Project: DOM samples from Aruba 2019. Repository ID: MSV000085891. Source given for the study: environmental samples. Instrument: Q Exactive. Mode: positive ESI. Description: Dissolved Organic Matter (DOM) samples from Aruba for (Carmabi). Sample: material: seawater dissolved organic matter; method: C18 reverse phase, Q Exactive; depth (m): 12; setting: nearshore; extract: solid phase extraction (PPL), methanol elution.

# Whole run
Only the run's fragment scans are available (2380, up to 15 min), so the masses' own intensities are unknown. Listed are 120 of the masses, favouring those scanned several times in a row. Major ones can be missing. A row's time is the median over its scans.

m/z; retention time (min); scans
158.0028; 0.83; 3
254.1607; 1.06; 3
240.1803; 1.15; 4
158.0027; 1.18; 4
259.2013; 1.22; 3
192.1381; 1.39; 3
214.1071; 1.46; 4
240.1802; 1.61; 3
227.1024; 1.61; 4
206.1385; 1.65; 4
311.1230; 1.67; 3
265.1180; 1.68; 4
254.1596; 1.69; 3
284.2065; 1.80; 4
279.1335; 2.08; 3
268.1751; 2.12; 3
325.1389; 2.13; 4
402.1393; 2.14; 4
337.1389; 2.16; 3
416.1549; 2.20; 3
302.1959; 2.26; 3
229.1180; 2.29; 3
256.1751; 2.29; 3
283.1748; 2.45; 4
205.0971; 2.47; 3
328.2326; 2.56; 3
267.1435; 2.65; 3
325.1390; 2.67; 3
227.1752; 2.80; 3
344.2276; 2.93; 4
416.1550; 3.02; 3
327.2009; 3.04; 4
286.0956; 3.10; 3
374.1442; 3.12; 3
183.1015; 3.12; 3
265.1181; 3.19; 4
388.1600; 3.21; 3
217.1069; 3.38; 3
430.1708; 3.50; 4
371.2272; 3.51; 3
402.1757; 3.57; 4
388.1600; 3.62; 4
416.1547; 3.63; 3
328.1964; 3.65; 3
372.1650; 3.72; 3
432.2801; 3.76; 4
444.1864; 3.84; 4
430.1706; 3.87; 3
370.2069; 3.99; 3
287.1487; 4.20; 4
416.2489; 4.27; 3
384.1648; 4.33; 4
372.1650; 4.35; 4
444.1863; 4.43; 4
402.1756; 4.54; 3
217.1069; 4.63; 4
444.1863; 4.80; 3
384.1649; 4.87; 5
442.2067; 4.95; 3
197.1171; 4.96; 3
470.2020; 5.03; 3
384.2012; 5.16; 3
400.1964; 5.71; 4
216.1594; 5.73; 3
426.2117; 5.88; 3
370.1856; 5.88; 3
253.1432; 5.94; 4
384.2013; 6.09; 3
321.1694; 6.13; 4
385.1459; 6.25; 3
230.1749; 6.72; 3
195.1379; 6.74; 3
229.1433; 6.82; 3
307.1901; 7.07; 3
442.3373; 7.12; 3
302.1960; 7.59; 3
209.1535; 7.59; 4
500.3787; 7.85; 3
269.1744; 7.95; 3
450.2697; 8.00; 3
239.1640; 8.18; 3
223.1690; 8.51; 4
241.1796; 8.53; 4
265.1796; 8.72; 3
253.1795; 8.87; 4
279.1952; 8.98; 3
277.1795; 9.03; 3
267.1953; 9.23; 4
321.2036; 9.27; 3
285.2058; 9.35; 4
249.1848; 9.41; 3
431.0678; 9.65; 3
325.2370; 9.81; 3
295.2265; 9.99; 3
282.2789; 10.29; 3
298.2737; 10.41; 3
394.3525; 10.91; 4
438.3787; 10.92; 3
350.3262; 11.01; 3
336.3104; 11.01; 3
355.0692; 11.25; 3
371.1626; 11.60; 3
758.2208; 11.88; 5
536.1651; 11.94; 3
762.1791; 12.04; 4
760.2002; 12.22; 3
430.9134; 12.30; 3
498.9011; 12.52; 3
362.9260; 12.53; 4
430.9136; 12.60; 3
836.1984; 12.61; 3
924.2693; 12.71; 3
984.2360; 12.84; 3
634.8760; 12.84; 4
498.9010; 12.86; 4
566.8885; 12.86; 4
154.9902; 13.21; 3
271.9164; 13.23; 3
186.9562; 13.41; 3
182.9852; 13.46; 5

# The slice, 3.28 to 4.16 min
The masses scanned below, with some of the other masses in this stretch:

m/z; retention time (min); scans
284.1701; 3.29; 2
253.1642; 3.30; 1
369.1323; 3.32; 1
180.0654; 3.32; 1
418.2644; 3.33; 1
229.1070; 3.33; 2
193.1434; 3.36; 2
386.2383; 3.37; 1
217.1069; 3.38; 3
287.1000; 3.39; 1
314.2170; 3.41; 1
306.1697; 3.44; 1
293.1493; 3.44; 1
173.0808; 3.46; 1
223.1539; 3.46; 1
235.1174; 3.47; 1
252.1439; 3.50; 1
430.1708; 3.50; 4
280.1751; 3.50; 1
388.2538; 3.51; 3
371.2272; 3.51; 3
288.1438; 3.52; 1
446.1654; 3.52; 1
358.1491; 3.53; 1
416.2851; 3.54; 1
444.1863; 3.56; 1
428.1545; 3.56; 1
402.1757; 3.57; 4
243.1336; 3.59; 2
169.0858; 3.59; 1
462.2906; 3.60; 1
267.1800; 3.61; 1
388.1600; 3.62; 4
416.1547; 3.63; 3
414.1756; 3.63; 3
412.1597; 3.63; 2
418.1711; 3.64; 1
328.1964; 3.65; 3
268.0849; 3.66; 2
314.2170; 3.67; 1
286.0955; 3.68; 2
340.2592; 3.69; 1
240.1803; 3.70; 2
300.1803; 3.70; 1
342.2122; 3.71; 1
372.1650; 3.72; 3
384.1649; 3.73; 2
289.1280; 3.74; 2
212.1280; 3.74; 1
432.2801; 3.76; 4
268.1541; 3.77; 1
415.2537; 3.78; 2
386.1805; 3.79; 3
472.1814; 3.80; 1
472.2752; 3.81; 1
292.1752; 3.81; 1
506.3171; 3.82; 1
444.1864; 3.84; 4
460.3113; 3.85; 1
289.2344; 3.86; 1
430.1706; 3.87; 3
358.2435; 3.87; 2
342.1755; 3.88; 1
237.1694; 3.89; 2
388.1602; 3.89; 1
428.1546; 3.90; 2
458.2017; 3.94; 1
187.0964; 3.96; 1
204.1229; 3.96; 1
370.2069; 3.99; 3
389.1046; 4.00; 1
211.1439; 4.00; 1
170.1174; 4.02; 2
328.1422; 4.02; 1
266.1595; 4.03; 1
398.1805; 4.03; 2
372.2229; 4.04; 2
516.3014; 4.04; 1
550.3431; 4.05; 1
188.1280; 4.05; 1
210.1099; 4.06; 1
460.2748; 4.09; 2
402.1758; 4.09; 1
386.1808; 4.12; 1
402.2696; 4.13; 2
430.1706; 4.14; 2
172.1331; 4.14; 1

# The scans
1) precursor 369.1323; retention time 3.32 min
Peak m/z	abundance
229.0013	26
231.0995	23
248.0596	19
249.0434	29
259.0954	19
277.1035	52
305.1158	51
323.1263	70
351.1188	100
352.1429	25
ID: Neutral losses: CH2O2 to 323.1263, CH2O2 + H2O to 305.1158.

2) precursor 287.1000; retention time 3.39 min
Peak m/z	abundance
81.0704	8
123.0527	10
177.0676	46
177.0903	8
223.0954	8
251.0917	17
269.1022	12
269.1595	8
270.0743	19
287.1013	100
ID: C13H16N2NaO4+; most likely C13H16N2O4 as [M+Na]+. No structure assigned.
Peak formulas, by exact mass: m/z 81.0704 C6H9+; m/z 123.0527 C4H8N2NaO+; m/z 177.0903 C11H13O2+; m/z 270.0743 C13H13NNaO4+; m/z 287.1013 C13H16N2NaO4+ precursor
Chance of each structure for C13H16N2O4 [M+Na]+: 0.10 Phenylacetylglutamine, NC(=O)CCC(NC(=O)Cc1ccccc1)C(=O)O; 0.90 not listed

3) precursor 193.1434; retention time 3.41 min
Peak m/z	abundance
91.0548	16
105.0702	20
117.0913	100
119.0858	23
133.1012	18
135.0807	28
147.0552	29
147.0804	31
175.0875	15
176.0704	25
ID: C9H21O4+; most likely C9H20O4 as [M+H]+. No structure assigned.

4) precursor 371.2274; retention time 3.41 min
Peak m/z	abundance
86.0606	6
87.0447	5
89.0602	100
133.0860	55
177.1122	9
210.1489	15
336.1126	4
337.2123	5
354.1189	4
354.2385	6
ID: Tentatively Octaethylene glycol, OCCOCCOCCOCCOCCOCCOCCOCCO (C16H34O9, [M+H]+).
Peak formulas, by exact mass: m/z 87.0447 C4H7O2+; m/z 89.0602 C4H9O2+; m/z 133.0860 C6H13O3+; m/z 177.1122 C8H17O4+
Chance of each structure for C16H34O9 [M+H]+: 0.63 Octaethylene glycol, OCCOCCOCCOCCOCCOCCOCCOCCO; 0.37 not listed

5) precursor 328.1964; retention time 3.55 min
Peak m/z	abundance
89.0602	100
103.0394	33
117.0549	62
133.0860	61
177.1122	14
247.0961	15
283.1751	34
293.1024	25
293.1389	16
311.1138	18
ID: [M+NH4]+ of C13H26O8; a weak lead is COC(=O)COCCOCCOCCOCCOCCO or something close to it.
Peak formulas, by exact mass: m/z 89.0602 C4H9O2+; m/z 103.0394 C4H7O3+; m/z 117.0549 C5H9O3+; m/z 133.0860 C6H13O3+; m/z 177.1122 C8H17O4+; m/z 283.1751 C12H27O7+
Chance of each structure for C13H26O8 [M+NH4]+: 0.24 COC(=O)COCCOCCOCCOCCOCCO; 0.76 not listed

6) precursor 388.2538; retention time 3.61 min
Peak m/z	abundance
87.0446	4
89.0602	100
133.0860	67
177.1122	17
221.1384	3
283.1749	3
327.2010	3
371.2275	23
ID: Comes out with scan 4, and together they fit one molecule, C16H34O9, as [M+H]+ there and [M+NH4]+ here. C16H34O9, seen as [M+NH4]+; assigned to Octaethylene glycol, OCCOCCOCCOCCOCCOCCOCCOCCO. Likely class: Organooxygen compounds.
Peak formulas, by exact mass: m/z 87.0446 C4H7O2+; m/z 89.0602 C4H9O2+; m/z 133.0860 C6H13O3+; m/z 177.1122 C8H17O4+; m/z 371.2275 C16H35O9+
Chance of each structure for C16H34O9 [M+NH4]+: 0.91 Octaethylene glycol, OCCOCCOCCOCCOCCOCCOCCOCCO; 0.09 not listed

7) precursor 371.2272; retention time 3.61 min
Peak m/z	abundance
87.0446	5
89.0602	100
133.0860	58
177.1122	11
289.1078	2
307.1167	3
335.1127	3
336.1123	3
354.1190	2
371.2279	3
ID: Comes out with scan 6, and together they fit one molecule, C16H34O9, as [M+NH4]+ there and [M+H]+ here. Tentatively Octaethylene glycol, OCCOCCOCCOCCOCCOCCOCCOCCO (C16H34O9, [M+H]+).
Peak formulas, by exact mass: m/z 87.0446 C4H7O2+; m/z 89.0602 C4H9O2+; m/z 133.0860 C6H13O3+; m/z 177.1122 C8H17O4+; m/z 371.2279 C16H35O9+ precursor
Chance of each structure for C16H34O9 [M+H]+: 0.64 Octaethylene glycol, OCCOCCOCCOCCOCCOCCOCCOCCO; 0.36 not listed

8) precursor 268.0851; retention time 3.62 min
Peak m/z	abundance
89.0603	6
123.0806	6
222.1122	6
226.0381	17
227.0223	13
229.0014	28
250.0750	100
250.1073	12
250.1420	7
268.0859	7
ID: Reads as metal adduct ion.

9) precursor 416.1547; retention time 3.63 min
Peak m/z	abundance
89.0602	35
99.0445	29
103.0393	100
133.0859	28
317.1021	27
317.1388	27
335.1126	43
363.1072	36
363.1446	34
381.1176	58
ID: C18H26NO10+; most likely C18H22O10 as [M+NH4]+. No structure assigned.
Peak formulas, by exact mass: m/z 89.0602 C4H9O2+; m/z 99.0445 C5H7O2+; m/z 103.0393 C4H7O3+; m/z 133.0859 C6H13O3+; m/z 317.1021 C17H17O6+; m/z 335.1126 C17H19O7+; m/z 363.1072 C18H19O8+; m/z 381.1176 C18H21O9+

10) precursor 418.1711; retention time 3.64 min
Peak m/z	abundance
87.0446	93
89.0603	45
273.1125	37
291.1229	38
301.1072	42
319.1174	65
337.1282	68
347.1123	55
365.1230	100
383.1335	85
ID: C18H28NO10+; most likely C18H24O10 as [M+NH4]+. No structure assigned.
Peak formulas, by exact mass: m/z 87.0446 C4H7O2+; m/z 89.0603 C4H9O2+; m/z 273.1125 C16H17O4+; m/z 291.1229 C16H19O5+; m/z 301.1072 C17H17O5+; m/z 319.1174 C17H19O6+; m/z 337.1282 C17H21O7+; m/z 347.1123 C18H19O7+; m/z 365.1230 C18H21O8+; m/z 383.1335 C18H23O9+

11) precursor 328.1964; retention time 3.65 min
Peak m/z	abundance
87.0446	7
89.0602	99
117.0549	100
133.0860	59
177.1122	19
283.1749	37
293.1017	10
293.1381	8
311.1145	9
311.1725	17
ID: [M+NH4]+ of C13H26O8; a weak lead is COC(=O)COCCOCCOCCOCCOCCO or something close to it.
Peak formulas, by exact mass: m/z 87.0446 C4H7O2+; m/z 89.0602 C4H9O2+; m/z 117.0549 C5H9O3+; m/z 133.0860 C6H13O3+; m/z 177.1122 C8H17O4+; m/z 283.1749 C12H27O7+
Chance of each structure for C13H26O8 [M+NH4]+: 0.24 COC(=O)COCCOCCOCCOCCOCCO; 0.76 not listed

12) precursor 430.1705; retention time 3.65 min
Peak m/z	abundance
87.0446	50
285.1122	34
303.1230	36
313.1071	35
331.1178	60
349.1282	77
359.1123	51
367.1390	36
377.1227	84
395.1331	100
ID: C19H28NO10+; most likely C19H24O10 as [M+NH4]+. No structure assigned.
Peak formulas, by exact mass: m/z 87.0446 C4H7O2+; m/z 285.1122 C17H17O4+; m/z 303.1230 C17H19O5+; m/z 313.1071 C18H17O5+; m/z 331.1178 C18H19O6+; m/z 349.1282 C18H21O7+; m/z 359.1123 C19H19O7+; m/z 367.1390 C18H23O8+; m/z 377.1227 C19H21O8+; m/z 395.1331 C19H23O9+

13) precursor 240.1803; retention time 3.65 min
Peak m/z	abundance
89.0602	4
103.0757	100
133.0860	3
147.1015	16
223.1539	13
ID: C10H22O5, seen as [M+NH4]+; assigned to Tetraglyme, COCCOCCOCCOCCOC. Likely class: Organooxygen compounds.
Peak formulas, by exact mass: m/z 103.0757 C5H11O2+; m/z 147.1015 C7H15O3+; m/z 223.1539 C10H23O5+
Chance of each structure for C10H22O5 [M+NH4]+: 0.97 Tetraglyme, COCCOCCOCCOCCOC; 0.03 not listed

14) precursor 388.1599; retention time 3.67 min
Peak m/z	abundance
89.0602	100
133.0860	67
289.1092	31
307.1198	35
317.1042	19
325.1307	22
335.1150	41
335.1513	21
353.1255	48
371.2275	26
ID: The ion is C17H26NO9+. A better scan would help confirm this.

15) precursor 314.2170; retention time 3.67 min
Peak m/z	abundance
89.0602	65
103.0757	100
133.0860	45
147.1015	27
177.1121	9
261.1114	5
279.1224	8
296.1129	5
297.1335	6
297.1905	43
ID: C13H32NO7+; most likely C13H28O7 as [M+NH4]+. No structure assigned.
Peak formulas, by exact mass: m/z 89.0602 C4H9O2+; m/z 103.0757 C5H11O2+; m/z 133.0860 C6H13O3+; m/z 147.1015 C7H15O3+; m/z 297.1905 C13H29O7+
Chance of each structure for C13H28O7 [M+NH4]+: 0.46 hexaethylene glycol monomethyl ether, COCCOCCOCCOCCOCCOCCO; 0.54 not listed

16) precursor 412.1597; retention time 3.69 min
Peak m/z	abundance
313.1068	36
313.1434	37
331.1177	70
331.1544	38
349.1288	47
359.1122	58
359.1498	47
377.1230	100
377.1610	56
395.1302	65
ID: The ion is C19H26NO9+.
Peak formulas, by exact mass: m/z 313.1068 C18H17O5+; m/z 331.1177 C18H19O6+; m/z 349.1288 C18H21O7+; m/z 359.1122 C19H19O7+; m/z 377.1230 C19H21O8+

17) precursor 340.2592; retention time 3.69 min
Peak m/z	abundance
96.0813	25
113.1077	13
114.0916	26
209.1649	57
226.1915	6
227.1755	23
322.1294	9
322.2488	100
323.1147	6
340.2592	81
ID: Tentatively O=C1CCCCCNC(=O)CCCCCNC(=O)CCCCCN1 (C18H33N3O3, [M+H]+). Likely class: Lactams.
Peak formulas, by exact mass: m/z 96.0813 C6H10N+; m/z 113.1077 C6H13N2+; m/z 114.0916 C6H12NO+; m/z 209.1649 C12H21N2O+; m/z 226.1915 C12H24N3O+; m/z 227.1755 C12H23N2O2+; m/z 322.2488 C18H32N3O2+; m/z 340.2592 C18H34N3O3+ precursor
Chance of each structure: 0.68 O=C1CCCCCNC(=O)CCCCCNC(=O)CCCCCN1 as [M+H]+; 0.03 6-[6-(6-aminohexanoylamino)hexanoylamino]hexanoic acid, NCCCCCC(=O)NCCCCCC(=O)NCCCCCC(=O)O as [M+H-H2O]+; 0.29 not listed

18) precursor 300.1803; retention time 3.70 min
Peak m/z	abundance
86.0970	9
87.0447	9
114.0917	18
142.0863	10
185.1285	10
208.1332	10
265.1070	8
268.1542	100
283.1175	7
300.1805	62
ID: The ion is C15H26NO5+.
Peak formulas, by exact mass: m/z 86.0970 C5H12N+; m/z 87.0447 C4H7O2+; m/z 114.0917 C6H12NO+; m/z 142.0863 C7H12NO2+; m/z 208.1332 C12H18NO2+; m/z 268.1542 C14H22NO4+; m/z 300.1805 C15H26NO5+ precursor

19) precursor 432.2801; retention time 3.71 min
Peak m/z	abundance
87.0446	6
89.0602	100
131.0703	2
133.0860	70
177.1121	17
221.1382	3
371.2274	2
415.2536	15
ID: Likely Nonaethylene glycol, OCCOCCOCCOCCOCCOCCOCCOCCOCCO (C18H38O10, [M+NH4]+). Likely class: Organooxygen compounds.
Peak formulas, by exact mass: m/z 87.0446 C4H7O2+; m/z 89.0602 C4H9O2+; m/z 133.0860 C6H13O3+; m/z 177.1121 C8H17O4+; m/z 415.2536 C18H39O10+
Chance of each structure for C18H38O10 [M+NH4]+: 0.88 Nonaethylene glycol, OCCOCCOCCOCCOCCOCCOCCOCCOCCO; 0.12 not listed

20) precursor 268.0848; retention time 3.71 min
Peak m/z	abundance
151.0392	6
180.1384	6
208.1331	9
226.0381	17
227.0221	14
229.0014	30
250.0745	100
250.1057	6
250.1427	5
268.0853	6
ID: Reads as metal adduct ion.

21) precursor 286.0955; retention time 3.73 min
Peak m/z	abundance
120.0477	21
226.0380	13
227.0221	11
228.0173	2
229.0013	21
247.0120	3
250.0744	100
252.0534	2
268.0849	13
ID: Neutral losses: H2O to 268.0849, 2 H2O to 250.0744, C3H9N to 227.0221. Ranked ion formulas (unconfirmed): C9H20NO7S+ 0.84. The first would be C9H19NO7S as [M+H]+. Assuming C9H20NO7S+: peaks explained: 268.0849 C9H18NO6S+, 250.0744 C9H16NO5S+, 227.0221 C6H11O7S+, 226.0380 C6H12NO6S+, 120.0477 C4H10NOS+.

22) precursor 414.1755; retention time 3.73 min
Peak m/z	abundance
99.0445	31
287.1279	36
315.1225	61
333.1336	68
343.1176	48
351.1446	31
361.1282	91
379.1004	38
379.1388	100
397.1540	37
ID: C19H28NO9+; most likely C19H24O9 as [M+NH4]+. No structure assigned.
Peak formulas, by exact mass: m/z 99.0445 C5H7O2+; m/z 287.1279 C17H19O4+; m/z 315.1225 C18H19O5+; m/z 333.1336 C18H21O6+; m/z 343.1176 C19H19O6+; m/z 351.1446 C18H23O7+; m/z 361.1282 C19H21O7+; m/z 379.1388 C19H23O8+

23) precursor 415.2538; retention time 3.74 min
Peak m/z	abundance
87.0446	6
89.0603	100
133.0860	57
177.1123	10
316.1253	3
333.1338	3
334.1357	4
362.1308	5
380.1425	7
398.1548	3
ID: Appears at about the same time as scan 19, and the two masses fit one molecule, C18H38O10, as [M+NH4]+ there and [M+H]+ here. Likely Nonaethylene glycol, OCCOCCOCCOCCOCCOCCOCCOCCOCCO (C18H38O10, [M+H]+). Likely class: Organooxygen compounds.
Peak formulas, by exact mass: m/z 87.0446 C4H7O2+; m/z 89.0603 C4H9O2+; m/z 133.0860 C6H13O3+; m/z 177.1123 C8H17O4+
Chance of each structure for C18H38O10 [M+H]+: 0.88 Nonaethylene glycol, OCCOCCOCCOCCOCCOCCOCCOCCOCCO; 0.12 not listed

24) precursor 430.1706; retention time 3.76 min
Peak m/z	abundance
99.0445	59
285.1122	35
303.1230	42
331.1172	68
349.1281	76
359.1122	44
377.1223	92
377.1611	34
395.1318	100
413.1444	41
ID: C19H28NO10+; most likely C19H24O10 as [M+NH4]+. No structure assigned.
Peak formulas, by exact mass: m/z 99.0445 C5H7O2+; m/z 285.1122 C17H17O4+; m/z 303.1230 C17H19O5+; m/z 331.1172 C18H19O6+; m/z 349.1281 C18H21O7+; m/z 359.1122 C19H19O7+; m/z 377.1223 C19H21O8+; m/z 413.1444 C19H25O10+

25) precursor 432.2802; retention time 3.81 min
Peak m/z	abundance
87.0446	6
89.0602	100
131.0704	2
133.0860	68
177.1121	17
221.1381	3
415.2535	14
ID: Likely Nonaethylene glycol, OCCOCCOCCOCCOCCOCCOCCOCCOCCO (C18H38O10, [M+NH4]+). Likely class: Organooxygen compounds.
Peak formulas, by exact mass: m/z 87.0446 C4H7O2+; m/z 89.0602 C4H9O2+; m/z 133.0860 C6H13O3+; m/z 177.1121 C8H17O4+; m/z 415.2535 C18H39O10+
Chance of each structure for C18H38O10 [M+NH4]+: 0.88 Nonaethylene glycol, OCCOCCOCCOCCOCCOCCOCCOCCOCCO; 0.12 not listed

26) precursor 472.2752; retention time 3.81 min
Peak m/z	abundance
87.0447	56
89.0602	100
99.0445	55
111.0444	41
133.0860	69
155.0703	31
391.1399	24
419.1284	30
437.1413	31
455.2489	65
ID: C20H42NO11+; most likely C20H38O11 as [M+NH4]+. No structure assigned.
Peak formulas, by exact mass: m/z 87.0447 C4H7O2+; m/z 89.0602 C4H9O2+; m/z 99.0445 C5H7O2+; m/z 111.0444 C6H7O2+; m/z 133.0860 C6H13O3+; m/z 155.0703 C8H11O3+; m/z 455.2489 C20H39O11+
Chance of each structure for C20H38O11 [M+NH4]+: 0.12 OCCOCCOCCOCCOC1COC2C(OCCOCCOCCO)COC12 (in silico); 0.03 OCCOCCOCCOCCOC=COC=COCCOCCOCCOCCO (in silico); 0.85 not listed

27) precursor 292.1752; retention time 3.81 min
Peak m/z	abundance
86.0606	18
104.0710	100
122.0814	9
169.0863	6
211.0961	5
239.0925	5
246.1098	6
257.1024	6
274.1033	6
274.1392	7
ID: Ion formula probably C13H26NO6+.
Peak formulas, by exact mass: m/z 86.0606 C4H8NO+; m/z 104.0710 C4H10NO2+; m/z 122.0814 C4H12NO3+; m/z 211.0961 C11H15O4+

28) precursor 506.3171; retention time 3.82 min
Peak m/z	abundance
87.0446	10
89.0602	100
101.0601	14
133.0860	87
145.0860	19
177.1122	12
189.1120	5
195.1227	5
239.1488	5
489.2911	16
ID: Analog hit: undecaethylene glycol | OCCOCCOCCOCCOCCOCCOCCOCCOCCOCCOCCO | [M+NH4]+ | delta -14.0157 | -CH2. 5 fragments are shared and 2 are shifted. So [M+NH4]+ of C21H44O12. The formula is firmer than the structure.
Peak formulas, by exact mass: m/z 87.0446 C4H7O2+; m/z 89.0602 C4H9O2+; m/z 133.0860 C6H13O3+; m/z 177.1122 C8H17O4+; m/z 489.2911 C21H45O12+

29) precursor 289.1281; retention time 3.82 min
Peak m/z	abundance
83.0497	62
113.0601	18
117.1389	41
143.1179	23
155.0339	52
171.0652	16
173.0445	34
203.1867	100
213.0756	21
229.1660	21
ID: Ion formula probably C13H21O7+.
Peak formulas, by exact mass: m/z 83.0497 C5H7O+; m/z 113.0601 C6H9O2+; m/z 155.0339 C7H7O4+; m/z 171.0652 C8H11O4+; m/z 173.0445 C7H9O5+; m/z 213.0756 C10H13O5+
Chance of each structure for C13H20O7 [M+H]+: 0.10 CC1(C)OCC(C2OC(=O)C3(CO)OC(C)(C)OC23)O1; 0.06 CC1(C)OCC(C2OC(=O)C(O)C3OC(C)(C)OC23)O1; 0.84 not listed

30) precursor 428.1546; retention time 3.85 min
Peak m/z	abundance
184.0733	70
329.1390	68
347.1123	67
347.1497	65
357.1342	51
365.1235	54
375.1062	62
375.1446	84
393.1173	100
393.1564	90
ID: Neutral losses: H2O + NH3 to 393.1173.

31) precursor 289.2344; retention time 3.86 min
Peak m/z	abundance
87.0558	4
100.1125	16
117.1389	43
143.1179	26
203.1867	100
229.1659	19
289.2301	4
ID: C12H29N6O2+; most likely C12H28N6O2 as [M+H]+. No structure assigned.
Peak formulas, by exact mass: m/z 87.0558 C3H7N2O+; m/z 100.1125 C6H14N+; m/z 117.1389 C6H17N2+; m/z 143.1179 C7H15N2O+; m/z 203.1867 C9H23N4O+; m/z 229.1659 C10H21N4O2+
Chance of each structure for C12H28N6O2 [M+H]+: 0.42 CN(C)NC(=O)NCCCCCCNC(=O)NN(C)C; 0.20 NCCNC(=O)NCCCCCCNC(=O)NCCN; 0.38 not listed

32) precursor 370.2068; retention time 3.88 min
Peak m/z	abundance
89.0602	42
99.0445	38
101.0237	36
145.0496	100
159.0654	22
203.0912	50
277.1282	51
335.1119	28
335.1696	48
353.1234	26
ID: C15H32NO9+; most likely C15H28O9 as [M+NH4]+. No structure assigned.
Peak formulas, by exact mass: m/z 89.0602 C4H9O2+; m/z 99.0445 C5H7O2+; m/z 101.0237 C4H5O3+; m/z 145.0496 C6H9O4+; m/z 159.0654 C7H11O4+; m/z 203.0912 C9H15O5+; m/z 277.1282 C12H21O7+; m/z 335.1696 C15H27O8+

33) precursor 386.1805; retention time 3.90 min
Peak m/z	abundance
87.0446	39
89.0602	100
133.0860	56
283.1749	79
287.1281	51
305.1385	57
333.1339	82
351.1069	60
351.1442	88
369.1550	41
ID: C18H28NO8+; most likely C18H24O8 as [M+NH4]+. No structure assigned.
Peak formulas, by exact mass: m/z 87.0446 C4H7O2+; m/z 89.0602 C4H9O2+; m/z 133.0860 C6H13O3+; m/z 287.1281 C17H19O4+; m/z 305.1385 C17H21O5+; m/z 333.1339 C18H21O6+; m/z 351.1442 C18H23O7+; m/z 369.1550 C18H25O8+

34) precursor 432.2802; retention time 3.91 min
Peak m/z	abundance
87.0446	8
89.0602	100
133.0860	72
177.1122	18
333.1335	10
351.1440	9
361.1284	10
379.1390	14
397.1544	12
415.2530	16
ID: [M+NH4]+ of C18H38O10; probably Nonaethylene glycol, OCCOCCOCCOCCOCCOCCOCCOCCOCCO or a near isomer. Likely class: Organooxygen compounds.
Peak formulas, by exact mass: m/z 87.0446 C4H7O2+; m/z 89.0602 C4H9O2+; m/z 133.0860 C6H13O3+; m/z 177.1122 C8H17O4+; m/z 415.2530 C18H39O10+
Chance of each structure for C18H38O10 [M+NH4]+: 0.46 Nonaethylene glycol, OCCOCCOCCOCCOCCOCCOCCOCCOCCO; 0.54 not listed

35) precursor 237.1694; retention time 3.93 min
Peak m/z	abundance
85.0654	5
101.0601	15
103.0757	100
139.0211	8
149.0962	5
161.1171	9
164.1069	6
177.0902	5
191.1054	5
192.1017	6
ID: C11H25O5+; most likely C11H24O5 as [M+H]+. No structure assigned. Likely class: Organooxygen compounds.
Peak formulas, by exact mass: m/z 85.0654 C5H9O+; m/z 101.0601 C5H9O2+; m/z 103.0757 C5H11O2+; m/z 149.0962 C10H13O+; m/z 161.1171 C8H17O3+

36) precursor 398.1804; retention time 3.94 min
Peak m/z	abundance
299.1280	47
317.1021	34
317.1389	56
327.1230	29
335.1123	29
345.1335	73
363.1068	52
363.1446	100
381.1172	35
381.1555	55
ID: C19H28NO8+; most likely C19H24O8 as [M+NH4]+. No structure assigned.
Peak formulas, by exact mass: m/z 299.1280 C18H19O4+; m/z 317.1021 C17H17O6+; m/z 317.1389 C18H21O5+; m/z 327.1230 C19H19O5+; m/z 335.1123 C17H19O7+; m/z 345.1335 C19H21O6+; m/z 363.1446 C19H23O7+; m/z 381.1555 C19H25O8+

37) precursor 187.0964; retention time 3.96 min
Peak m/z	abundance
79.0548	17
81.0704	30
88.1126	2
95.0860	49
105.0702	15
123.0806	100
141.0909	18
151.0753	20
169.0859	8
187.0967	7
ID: The ion is C9H15O4+.
Peak formulas, by exact mass: m/z 79.0548 C6H7+; m/z 81.0704 C6H9+; m/z 95.0860 C7H11+; m/z 105.0702 C8H9+; m/z 123.0806 C8H11O+; m/z 141.0909 C8H13O2+; m/z 151.0753 C9H11O2+; m/z 169.0859 C9H13O3+; m/z 187.0967 C9H15O4+ precursor

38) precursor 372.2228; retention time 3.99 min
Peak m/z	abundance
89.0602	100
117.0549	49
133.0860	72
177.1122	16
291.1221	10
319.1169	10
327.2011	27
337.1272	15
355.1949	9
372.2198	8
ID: C15H34NO9+; most likely C15H30O9 as [M+NH4]+. No structure assigned.
Peak formulas, by exact mass: m/z 89.0602 C4H9O2+; m/z 117.0549 C5H9O3+; m/z 133.0860 C6H13O3+; m/z 177.1122 C8H17O4+; m/z 327.2011 C14H31O8+; m/z 372.2198 C15H34NO9+ precursor
Chance of each structure for C15H30O9 [M+NH4]+: 0.11 O=C(O)CCOCCOCCOCCOCCOCCOCCO; 0.10 O=COCCOCCOCCOCCOCCOCCOCCO (in silico); 0.79 not listed

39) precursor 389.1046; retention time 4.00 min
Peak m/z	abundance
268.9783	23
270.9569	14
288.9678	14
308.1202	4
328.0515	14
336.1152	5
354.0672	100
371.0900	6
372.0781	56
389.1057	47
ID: Neutral losses: NH3 to 372.0781, H2O + NH3 to 354.0672. Ranked ion formulas (unconfirmed): C14H22N4O5PS+ 0.09; C15H22ClN4O4S+ 0.08.

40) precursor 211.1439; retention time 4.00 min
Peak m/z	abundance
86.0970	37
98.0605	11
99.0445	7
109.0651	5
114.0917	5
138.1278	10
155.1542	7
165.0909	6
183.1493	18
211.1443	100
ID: The ion is C11H19N2O2+. Likely class: Carboxylic acids and derivatives.
Peak formulas, by exact mass: m/z 86.0970 C5H12N+; m/z 98.0605 C5H8NO+; m/z 99.0445 C5H7O2+; m/z 109.0651 C7H9O+; m/z 114.0917 C6H12NO+; m/z 138.1278 C9H16N+; m/z 155.1542 C9H19N2+; m/z 165.0909 C10H13O2+; m/z 183.1493 C10H19N2O+; m/z 211.1443 C11H19N2O2+ precursor

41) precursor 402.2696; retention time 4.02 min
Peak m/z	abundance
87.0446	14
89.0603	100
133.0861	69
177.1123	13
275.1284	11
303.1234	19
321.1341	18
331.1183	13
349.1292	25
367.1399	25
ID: C17H40NO9+; most likely C17H36O9 as [M+NH4]+. No structure assigned. Likely class: Organooxygen compounds.
Peak formulas, by exact mass: m/z 87.0446 C4H7O2+; m/z 89.0603 C4H9O2+; m/z 133.0861 C6H13O3+; m/z 177.1123 C8H17O4+

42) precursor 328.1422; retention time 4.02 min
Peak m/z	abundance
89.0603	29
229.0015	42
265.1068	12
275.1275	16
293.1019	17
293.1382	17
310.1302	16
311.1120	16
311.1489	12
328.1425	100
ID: Low-mass fragments fit 89.0603 C4H9O2+. Commonly read as 89.0603 (polyethylene glycol unit), though other structures fit.

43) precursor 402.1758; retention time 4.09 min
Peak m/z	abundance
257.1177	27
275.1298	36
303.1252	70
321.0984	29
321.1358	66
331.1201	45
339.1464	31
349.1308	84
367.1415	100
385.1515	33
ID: The ion is C18H28NO9+. A better scan would help confirm this.

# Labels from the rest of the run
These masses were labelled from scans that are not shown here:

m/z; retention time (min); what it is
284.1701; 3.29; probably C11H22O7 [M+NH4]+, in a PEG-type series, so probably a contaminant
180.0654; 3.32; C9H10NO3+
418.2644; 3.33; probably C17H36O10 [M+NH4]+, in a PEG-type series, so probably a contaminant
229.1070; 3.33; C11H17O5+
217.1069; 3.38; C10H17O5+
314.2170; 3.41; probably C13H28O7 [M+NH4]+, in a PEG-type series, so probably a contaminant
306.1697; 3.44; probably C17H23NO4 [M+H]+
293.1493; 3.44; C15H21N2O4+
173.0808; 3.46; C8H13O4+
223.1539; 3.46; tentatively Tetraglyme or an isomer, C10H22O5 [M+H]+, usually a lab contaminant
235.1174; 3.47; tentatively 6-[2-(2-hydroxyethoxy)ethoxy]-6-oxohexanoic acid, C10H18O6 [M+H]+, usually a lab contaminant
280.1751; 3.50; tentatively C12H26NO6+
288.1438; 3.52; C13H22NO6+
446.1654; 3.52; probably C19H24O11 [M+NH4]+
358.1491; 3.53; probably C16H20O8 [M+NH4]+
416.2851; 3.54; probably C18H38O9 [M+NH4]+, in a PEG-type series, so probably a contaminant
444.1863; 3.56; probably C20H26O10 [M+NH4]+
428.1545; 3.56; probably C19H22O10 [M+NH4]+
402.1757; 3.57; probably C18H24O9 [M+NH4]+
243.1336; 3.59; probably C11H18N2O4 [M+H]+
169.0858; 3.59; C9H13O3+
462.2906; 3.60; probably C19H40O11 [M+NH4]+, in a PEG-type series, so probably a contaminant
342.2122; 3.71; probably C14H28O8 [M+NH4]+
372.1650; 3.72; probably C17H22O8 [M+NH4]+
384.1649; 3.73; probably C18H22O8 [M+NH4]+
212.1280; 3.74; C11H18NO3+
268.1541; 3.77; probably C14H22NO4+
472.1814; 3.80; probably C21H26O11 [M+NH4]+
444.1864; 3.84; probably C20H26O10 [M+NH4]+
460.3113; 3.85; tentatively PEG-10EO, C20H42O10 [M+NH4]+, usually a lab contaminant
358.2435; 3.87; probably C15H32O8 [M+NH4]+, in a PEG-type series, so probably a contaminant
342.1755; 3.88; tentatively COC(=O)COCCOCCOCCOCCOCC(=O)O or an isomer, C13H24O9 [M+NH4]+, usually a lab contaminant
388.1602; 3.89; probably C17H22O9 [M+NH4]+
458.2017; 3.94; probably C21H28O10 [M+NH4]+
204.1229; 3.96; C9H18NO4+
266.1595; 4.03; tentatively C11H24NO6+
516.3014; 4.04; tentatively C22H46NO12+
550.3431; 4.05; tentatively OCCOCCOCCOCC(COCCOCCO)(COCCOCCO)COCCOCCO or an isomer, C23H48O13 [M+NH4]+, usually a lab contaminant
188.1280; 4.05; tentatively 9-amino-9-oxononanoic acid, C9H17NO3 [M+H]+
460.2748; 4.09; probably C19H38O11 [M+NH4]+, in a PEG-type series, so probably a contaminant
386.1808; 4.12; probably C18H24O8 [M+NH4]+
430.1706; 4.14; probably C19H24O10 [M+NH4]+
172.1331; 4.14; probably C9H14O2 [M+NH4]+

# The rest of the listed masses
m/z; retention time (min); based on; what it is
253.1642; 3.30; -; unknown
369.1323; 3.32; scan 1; unknown
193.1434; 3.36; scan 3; probably C9H20O4 [M+H]+
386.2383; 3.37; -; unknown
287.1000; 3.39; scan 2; probably C13H16N2O4 [M+Na]+
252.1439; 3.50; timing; probably [M+NH4]+ of the molecule that gives 235.1174 (C10H18O6), usually a lab contaminant
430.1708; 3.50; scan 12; probably C19H24O10 [M+NH4]+
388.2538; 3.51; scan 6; Octaethylene glycol, C16H34O9 [M+NH4]+, usually a lab contaminant
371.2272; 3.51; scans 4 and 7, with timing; probably [M+H]+ of the molecule that gives 388.2538 (Octaethylene glycol), usually a lab contaminant
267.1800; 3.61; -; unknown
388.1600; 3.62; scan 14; probably C17H26NO9+
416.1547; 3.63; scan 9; probably C18H22O10 [M+NH4]+
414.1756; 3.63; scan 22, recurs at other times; probably C19H24O9 [M+NH4]+ (perhaps background, or a peak's tail)
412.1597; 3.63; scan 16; C19H26NO9+
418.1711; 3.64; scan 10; probably C18H24O10 [M+NH4]+
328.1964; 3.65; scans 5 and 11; tentatively COC(=O)COCCOCCOCCOCCOCCO or an isomer, C13H26O8 [M+NH4]+, usually a lab contaminant
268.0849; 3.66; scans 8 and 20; probably a metal adduct ion
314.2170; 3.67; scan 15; probably C13H28O7 [M+NH4]+, in a PEG-type series, so probably a contaminant
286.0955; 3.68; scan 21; unknown
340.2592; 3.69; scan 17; tentatively O=C1CCCCCNC(=O)CCCCCNC(=O)CCCCCN1, C18H33N3O3 [M+H]+, usually a lab contaminant
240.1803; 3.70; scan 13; Tetraglyme, C10H22O5 [M+NH4]+, usually a lab contaminant
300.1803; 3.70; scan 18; C15H26NO5+
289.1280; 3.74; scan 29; tentatively C13H21O7+
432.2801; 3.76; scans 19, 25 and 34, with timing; probably [M+NH4]+ of the molecule that gives 415.2537 (likely Nonaethylene glycol), usually a lab contaminant
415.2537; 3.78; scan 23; likely Nonaethylene glycol, C18H38O10 [M+H]+, usually a lab contaminant
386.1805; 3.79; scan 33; probably C18H24O8 [M+NH4]+
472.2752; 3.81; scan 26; probably C20H38O11 [M+NH4]+
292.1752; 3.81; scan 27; tentatively C13H26NO6+
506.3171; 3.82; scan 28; probably C21H44O12 [M+NH4]+, in a PEG-type series, so probably a contaminant
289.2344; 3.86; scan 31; probably C12H28N6O2 [M+H]+
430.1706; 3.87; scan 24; probably C19H24O10 [M+NH4]+
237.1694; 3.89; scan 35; probably C11H24O5 [M+H]+
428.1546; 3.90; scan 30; unknown
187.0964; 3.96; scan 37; C9H15O4+
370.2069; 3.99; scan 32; probably C15H28O9 [M+NH4]+
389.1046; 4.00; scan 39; unknown
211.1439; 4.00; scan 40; C11H19N2O2+
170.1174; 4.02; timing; probably [M+H-H2O]+ of the molecule that gives 188.1280 (tentatively 9-amino-9-oxononanoic acid)
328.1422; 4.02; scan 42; unknown
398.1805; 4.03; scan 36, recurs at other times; probably C19H24O8 [M+NH4]+ (perhaps background, or a peak's tail)
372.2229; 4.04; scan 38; probably C15H30O9 [M+NH4]+, in a PEG-type series, so probably a contaminant
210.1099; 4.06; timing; probably [M+Na]+ of the molecule that gives 188.1280 (tentatively 9-amino-9-oxononanoic acid)
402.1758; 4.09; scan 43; probably C18H28NO9+
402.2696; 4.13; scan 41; probably C17H36O9 [M+NH4]+, in a PEG-type series, so probably a contaminant

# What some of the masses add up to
- At 3.47 min, 2 masses probably come from one molecule, tentatively 6-[2-(2-hydroxyethoxy)ethoxy]-6-oxohexanoic acid (C10H18O6), usually a lab contaminant: 235.1174 [M+H]+ and 252.1439 [M+NH4]+.
- At 3.51 min, 2 masses probably come from one molecule, Octaethylene glycol (C16H34O9), usually a lab contaminant: 388.2538 [M+NH4]+ and 371.2272 [M+H]+.
- At 3.78 min, 2 masses probably come from one molecule, likely Nonaethylene glycol (C18H38O10), usually a lab contaminant: 415.2537 [M+H]+ and 432.2801 [M+NH4]+.
- At 4.05 min, 3 masses probably come from one molecule, tentatively 9-amino-9-oxononanoic acid (C9H17NO3): 188.1280 [M+H]+, 210.1099 [M+Na]+ and 170.1174 [M+H-H2O]+.